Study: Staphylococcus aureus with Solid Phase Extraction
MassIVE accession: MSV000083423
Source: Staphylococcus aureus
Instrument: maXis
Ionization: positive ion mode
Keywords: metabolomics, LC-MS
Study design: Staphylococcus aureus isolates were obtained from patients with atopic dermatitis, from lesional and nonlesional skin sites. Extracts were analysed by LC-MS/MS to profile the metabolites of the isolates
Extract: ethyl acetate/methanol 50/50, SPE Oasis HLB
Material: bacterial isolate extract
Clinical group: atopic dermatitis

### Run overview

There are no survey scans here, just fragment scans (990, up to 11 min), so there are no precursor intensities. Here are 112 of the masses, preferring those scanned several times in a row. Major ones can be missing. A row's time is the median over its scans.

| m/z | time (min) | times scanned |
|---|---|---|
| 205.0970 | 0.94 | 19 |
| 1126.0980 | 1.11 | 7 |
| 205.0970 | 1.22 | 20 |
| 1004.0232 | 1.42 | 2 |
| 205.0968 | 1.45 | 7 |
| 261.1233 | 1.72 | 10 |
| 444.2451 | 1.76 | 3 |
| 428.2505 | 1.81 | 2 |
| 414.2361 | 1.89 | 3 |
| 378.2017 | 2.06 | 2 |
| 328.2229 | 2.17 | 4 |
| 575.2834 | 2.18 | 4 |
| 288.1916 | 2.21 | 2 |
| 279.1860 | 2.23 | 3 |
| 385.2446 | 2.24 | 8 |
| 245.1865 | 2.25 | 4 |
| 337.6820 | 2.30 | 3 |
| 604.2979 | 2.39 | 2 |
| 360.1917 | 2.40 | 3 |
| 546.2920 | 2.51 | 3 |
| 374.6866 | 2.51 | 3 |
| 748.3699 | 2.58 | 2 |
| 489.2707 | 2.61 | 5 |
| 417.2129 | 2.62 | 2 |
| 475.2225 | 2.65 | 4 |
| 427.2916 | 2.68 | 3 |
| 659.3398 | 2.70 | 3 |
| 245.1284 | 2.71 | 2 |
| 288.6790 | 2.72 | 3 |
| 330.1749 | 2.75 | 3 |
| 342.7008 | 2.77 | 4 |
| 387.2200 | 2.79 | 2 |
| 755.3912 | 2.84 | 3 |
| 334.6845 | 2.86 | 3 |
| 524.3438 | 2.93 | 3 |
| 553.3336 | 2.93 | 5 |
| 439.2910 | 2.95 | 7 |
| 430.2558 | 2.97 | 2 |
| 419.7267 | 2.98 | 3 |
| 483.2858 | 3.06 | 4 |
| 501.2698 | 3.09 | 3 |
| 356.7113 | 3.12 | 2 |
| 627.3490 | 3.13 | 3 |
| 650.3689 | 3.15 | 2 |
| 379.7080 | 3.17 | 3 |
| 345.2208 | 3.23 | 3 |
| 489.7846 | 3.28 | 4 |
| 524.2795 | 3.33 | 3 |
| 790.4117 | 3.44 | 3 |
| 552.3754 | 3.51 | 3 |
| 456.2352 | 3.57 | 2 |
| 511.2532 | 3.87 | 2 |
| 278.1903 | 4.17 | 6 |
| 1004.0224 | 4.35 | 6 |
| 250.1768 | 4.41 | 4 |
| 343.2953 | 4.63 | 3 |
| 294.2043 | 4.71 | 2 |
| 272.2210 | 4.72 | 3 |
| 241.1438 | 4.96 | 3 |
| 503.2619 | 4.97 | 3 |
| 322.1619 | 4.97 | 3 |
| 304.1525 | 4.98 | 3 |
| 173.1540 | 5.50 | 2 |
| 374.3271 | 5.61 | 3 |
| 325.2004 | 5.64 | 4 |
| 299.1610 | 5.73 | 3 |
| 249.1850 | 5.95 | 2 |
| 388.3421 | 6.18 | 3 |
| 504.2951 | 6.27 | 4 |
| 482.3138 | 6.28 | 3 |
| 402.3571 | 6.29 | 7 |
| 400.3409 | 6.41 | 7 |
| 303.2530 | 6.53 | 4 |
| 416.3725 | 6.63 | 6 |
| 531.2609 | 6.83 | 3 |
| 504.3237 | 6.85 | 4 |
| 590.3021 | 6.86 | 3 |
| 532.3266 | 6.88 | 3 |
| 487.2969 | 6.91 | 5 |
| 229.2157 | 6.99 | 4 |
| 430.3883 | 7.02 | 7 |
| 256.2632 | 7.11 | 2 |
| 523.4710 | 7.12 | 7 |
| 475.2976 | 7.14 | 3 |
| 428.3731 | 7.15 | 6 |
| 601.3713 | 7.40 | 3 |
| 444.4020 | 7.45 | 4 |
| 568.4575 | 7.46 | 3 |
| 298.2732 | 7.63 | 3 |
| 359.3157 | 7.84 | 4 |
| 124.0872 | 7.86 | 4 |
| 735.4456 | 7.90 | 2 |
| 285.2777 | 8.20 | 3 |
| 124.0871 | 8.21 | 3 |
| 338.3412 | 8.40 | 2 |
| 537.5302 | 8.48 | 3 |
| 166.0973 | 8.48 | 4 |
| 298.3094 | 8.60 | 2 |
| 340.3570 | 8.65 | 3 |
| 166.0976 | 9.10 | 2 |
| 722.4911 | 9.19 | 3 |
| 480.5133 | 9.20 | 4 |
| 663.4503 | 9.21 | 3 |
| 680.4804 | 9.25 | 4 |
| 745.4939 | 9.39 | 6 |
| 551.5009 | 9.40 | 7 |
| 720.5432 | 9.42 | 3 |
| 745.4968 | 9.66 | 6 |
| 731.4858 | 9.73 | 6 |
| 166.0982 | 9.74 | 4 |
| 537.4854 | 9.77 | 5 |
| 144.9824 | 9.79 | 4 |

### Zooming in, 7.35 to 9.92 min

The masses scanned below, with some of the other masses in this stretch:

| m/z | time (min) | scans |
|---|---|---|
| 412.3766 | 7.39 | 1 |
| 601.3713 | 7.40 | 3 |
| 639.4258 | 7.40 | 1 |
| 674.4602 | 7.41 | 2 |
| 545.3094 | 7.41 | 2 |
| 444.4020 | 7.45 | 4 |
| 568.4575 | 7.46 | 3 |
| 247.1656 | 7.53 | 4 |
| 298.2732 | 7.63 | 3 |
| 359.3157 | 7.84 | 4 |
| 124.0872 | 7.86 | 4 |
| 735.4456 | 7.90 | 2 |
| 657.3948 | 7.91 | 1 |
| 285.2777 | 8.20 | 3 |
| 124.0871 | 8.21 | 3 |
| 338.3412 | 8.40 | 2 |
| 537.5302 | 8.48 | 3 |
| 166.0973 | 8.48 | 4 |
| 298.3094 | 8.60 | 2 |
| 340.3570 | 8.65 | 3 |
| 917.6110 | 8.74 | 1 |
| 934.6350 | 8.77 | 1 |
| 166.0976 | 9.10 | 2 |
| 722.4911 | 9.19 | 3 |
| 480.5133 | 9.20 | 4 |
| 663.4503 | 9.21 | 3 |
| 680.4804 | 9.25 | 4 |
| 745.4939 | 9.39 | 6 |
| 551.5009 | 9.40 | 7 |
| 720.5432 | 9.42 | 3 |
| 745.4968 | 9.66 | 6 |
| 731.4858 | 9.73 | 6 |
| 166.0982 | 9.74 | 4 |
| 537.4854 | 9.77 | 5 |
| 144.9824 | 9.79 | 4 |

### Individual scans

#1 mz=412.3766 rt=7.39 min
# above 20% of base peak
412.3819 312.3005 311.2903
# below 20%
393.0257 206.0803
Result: Best ion formula, uncertain: C25H50NO3+. (p = 0.67).
Fragment ions: 412.3819: C25H50NO3+ precursor; 311.2903: C20H39O2+ (C5H11NO lost)

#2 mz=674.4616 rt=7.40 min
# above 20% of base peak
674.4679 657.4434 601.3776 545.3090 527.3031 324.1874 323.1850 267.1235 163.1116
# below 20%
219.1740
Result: Ion C39H64NO8+, likely [M+NH4]+ of C39H60O8; structure open. (p = 0.82). Class: Benzene and substituted derivatives.
Fragment ions: 674.4679: C39H64NO8+ precursor; 601.3776: C35H53O8+ (C4H11N lost); 545.3090: C31H45O8+ (C8H19N lost); 323.1850: C18H27O5+; 267.1235: C14H19O5+; 219.1740: C15H23O+; 163.1116: C11H15O+
Possible structures for C39H60O8 [M+NH4]+ (probability): CC(C)(C)c1cc(CCC(=O)OCC(CO)(CO)COC(=O)CCc2cc(C(C)(C)C)c(O)c(C(C)(C)C)c2)cc(C(C)(C)C)c1O (49%); none of these (51%)

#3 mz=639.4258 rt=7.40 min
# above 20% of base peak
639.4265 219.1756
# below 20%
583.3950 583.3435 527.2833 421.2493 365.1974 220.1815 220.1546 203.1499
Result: Best ion formula, uncertain: C39H59O7+. Another ion of the same compound would help confirm this. (p = 0.81).
Fragment ions: 639.4265: C39H59O7+ precursor; 583.3950: C36H55O6+ (C3H4O lost); 365.1974: C20H29O6+; 219.1756: C15H23O+

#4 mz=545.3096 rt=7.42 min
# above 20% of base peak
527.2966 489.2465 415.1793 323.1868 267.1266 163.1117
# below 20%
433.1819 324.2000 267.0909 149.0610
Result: Best ion formula, uncertain: C31H45O8+. A better scan would help confirm this.

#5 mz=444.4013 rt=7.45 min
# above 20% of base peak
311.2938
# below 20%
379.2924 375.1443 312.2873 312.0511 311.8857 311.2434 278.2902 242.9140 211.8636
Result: Formula candidates: C26H54NO4+, score 0.13. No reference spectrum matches.

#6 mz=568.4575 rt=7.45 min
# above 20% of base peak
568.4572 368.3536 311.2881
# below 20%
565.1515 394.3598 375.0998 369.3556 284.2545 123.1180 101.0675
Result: Ion C33H62NO6+, likely [M+H]+ of C33H61NO6; structure open. A better scan would help confirm this. (p = 0.79).
Fragment ions: 568.4572: C33H62NO6+ precursor; 368.3536: C23H46NO2+; 284.2545: C17H34NO2+; 123.1180: C9H15+
Possible structures for C33H61NO6 [M+H]+ (probability): CCCCCCCCCCCCCCCCCC(=O)OCCN1C(C)(C)CC(OC(=O)CCC(=O)O)CC1(C)C (in silico) (16%); none of these (84%)

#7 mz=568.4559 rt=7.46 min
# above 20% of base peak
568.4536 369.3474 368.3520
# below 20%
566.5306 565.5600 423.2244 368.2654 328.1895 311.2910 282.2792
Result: Ion C33H62NO6+, likely [M+H]+ of C33H61NO6; structure open. A better scan would help confirm this. (p = 0.77).
Fragment ions: 568.4536: C33H62NO6+ precursor; 368.3520: C23H46NO2+; 311.2910: C20H39O2+; 282.2792: C18H36NO+
Possible structures for C33H61NO6 [M+H]+ (probability): CCCCCCCCCCCCCCCCCC(=O)OCCN1C(C)(C)CC(OC(=O)CCC(=O)O)CC1(C)C (in silico) (15%); none of these (85%)

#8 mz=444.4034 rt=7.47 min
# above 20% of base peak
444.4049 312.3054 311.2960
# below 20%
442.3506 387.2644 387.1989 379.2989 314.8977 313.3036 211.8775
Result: Best ion formula, uncertain: C26H54NO4+.

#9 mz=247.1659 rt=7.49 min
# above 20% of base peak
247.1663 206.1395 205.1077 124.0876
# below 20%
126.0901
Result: Best ion formula, uncertain: C12H19N6+. A better scan would help confirm this. (p = 0.87).
Fragment ions: 247.1663: C12H19N6+ precursor; 206.1395: C10H16N5+ (C2H3N lost); 124.0876: C6H10N3+ (C6H9N3 lost)

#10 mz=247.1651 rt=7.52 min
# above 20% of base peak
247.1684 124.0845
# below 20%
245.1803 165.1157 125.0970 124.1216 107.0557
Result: The ion is C12H19N6+. A better scan would help confirm this. Much of the strong signal is not assigned to this ion.

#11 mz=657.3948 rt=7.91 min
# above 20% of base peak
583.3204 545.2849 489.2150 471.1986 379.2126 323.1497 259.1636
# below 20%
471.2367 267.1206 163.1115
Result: Formula candidates: C33H57N2O11+, score 0.09. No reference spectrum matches.

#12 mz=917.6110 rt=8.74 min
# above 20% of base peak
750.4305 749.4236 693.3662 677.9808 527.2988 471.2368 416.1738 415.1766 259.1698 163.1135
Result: [M+H]+ of C56H84O10; best candidate, uncertain: CC(C)(C)c1cc(CCC(=O)OCC(CO)(COC(=O)CCc2cc(C(C)(C)C)c(O)c(C(C)(C)C)c2)COC(=O)CCc2cc(C(C)(C)C)c(O)c(C(C)(C)C)c2)cc(C(C)(C)C)c1O. (p = 0.63).
Fragment ions: 749.4236: C44H61O10+ (C12H24 lost); 693.3662: C40H53O10+; 527.2988: C31H43O7+; 471.2368: C27H35O7+; 415.1766: C23H27O7+; 259.1698: C17H23O2+
Possible structures for C56H84O10 [M+H]+ (probability): CC(C)(C)c1cc(CCC(=O)OCC(CO)(COC(=O)CCc2cc(C(C)(C)C)c(O)c(C(C)(C)C)c2)COC(=O)CCc2cc(C(C)(C)C)c(O)c(C(C)(C)C)c2)cc(C(C)(C)C)c1O (63%); none of these (37%)

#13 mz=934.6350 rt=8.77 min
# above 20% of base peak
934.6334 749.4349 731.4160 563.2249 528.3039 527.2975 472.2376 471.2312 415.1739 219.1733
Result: Appears at about the same time as scan 12, and the two masses fit one molecule, C56H84O10, as [M+H]+ there and [M+NH4]+ here. So this ion is probably C56H88NO10+.
Fragment ions: 934.6334: C56H88NO10+ precursor; 528.3039: C34H42NO4+; 527.2975: C31H43O7+; 415.1739: C23H27O7+; 219.1733: C15H23O+

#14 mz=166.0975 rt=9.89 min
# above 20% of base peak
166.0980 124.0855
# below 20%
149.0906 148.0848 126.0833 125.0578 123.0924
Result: Ion C8H12N3O+, likely [M+H]+ of C8H11N3O; structure open. (p = 0.94).
Fragment ions: 166.0980: C8H12N3O+ precursor; 148.0848: C8H10N3+ (H2O lost); 124.0855: C6H10N3+ (C2H2O lost); 123.0924: C7H11N2+ (HNCO lost)

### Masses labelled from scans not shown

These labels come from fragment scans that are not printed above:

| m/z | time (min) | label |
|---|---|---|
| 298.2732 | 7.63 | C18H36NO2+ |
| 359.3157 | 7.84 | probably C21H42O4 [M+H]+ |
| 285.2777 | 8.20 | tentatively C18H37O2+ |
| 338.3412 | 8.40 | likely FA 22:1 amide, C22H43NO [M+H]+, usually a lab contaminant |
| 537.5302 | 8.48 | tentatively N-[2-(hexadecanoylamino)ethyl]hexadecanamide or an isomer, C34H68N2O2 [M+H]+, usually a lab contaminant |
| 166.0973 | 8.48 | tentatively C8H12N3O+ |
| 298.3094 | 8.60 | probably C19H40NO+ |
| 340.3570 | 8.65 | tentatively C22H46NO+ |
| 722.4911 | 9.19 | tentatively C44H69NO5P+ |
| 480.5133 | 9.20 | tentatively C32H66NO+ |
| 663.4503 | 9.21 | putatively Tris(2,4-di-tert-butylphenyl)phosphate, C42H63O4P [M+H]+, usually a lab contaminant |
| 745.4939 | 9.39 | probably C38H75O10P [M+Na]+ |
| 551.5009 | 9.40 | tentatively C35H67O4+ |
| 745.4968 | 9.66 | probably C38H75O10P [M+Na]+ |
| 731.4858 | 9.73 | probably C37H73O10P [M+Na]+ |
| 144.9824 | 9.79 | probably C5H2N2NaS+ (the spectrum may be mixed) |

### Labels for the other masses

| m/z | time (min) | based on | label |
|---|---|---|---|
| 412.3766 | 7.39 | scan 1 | tentatively C25H50NO3+ |
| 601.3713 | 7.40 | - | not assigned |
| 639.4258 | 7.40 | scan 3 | tentatively C39H59O7+ |
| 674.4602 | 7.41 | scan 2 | probably C39H60O8 [M+NH4]+ |
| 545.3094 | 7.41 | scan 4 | tentatively C31H45O8+ |
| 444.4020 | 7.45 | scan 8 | tentatively C26H54NO4+ |
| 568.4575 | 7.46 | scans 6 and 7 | probably C33H61NO6 [M+H]+ |
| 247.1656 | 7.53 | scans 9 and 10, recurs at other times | tentatively C12H19N6+ (perhaps background, or a peak's tail) |
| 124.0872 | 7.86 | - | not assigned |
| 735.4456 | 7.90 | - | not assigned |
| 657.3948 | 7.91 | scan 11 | not assigned |
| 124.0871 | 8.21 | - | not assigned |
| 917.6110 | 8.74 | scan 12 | tentatively CC(C)(C)c1cc(CCC(=O)OCC(CO)(COC(=O)CCc2cc(C(C)(C)C)c(O)c(C(C)(C)C)c2)COC(=O)CCc2cc(C(C)(C)C)c(O)c(C(C)(C)C)c2)cc(C(C)(C)C)c1O, C56H84O10 [M+H]+, usually a lab contaminant |
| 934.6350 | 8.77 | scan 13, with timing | probably [M+NH4]+ of the molecule that gives 917.6110 (C56H84O10), usually a lab contaminant |
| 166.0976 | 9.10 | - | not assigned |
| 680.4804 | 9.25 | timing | probably [M+NH4]+ of the molecule that gives 663.4503 (putatively Tris(2,4-di-tert-butylphenyl)phosphate), usually a lab contaminant |
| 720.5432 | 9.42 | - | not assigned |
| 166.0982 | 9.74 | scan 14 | probably C8H11N3O [M+H]+ |
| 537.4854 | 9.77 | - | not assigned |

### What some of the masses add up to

- At 8.74 min, 2 masses probably come from one molecule, tentatively CC(C)(C)c1cc(CCC(=O)OCC(CO)(COC(=O)CCc2cc(C(C)(C)C)c(O)c(C(C)(C)C)c2)COC(=O)CCc2cc(C(C)(C)C)c(O)c(C(C)(C)C)c2)cc(C(C)(C)C)c1O (C56H84O10), usually a lab contaminant: 917.6110 [M+H]+ and 934.6350 [M+NH4]+.
- At 9.21 min, 2 masses probably come from one molecule, putatively Tris(2,4-di-tert-butylphenyl)phosphate (C42H63O4P), usually a lab contaminant: 663.4503 [M+H]+ and 680.4804 [M+NH4]+.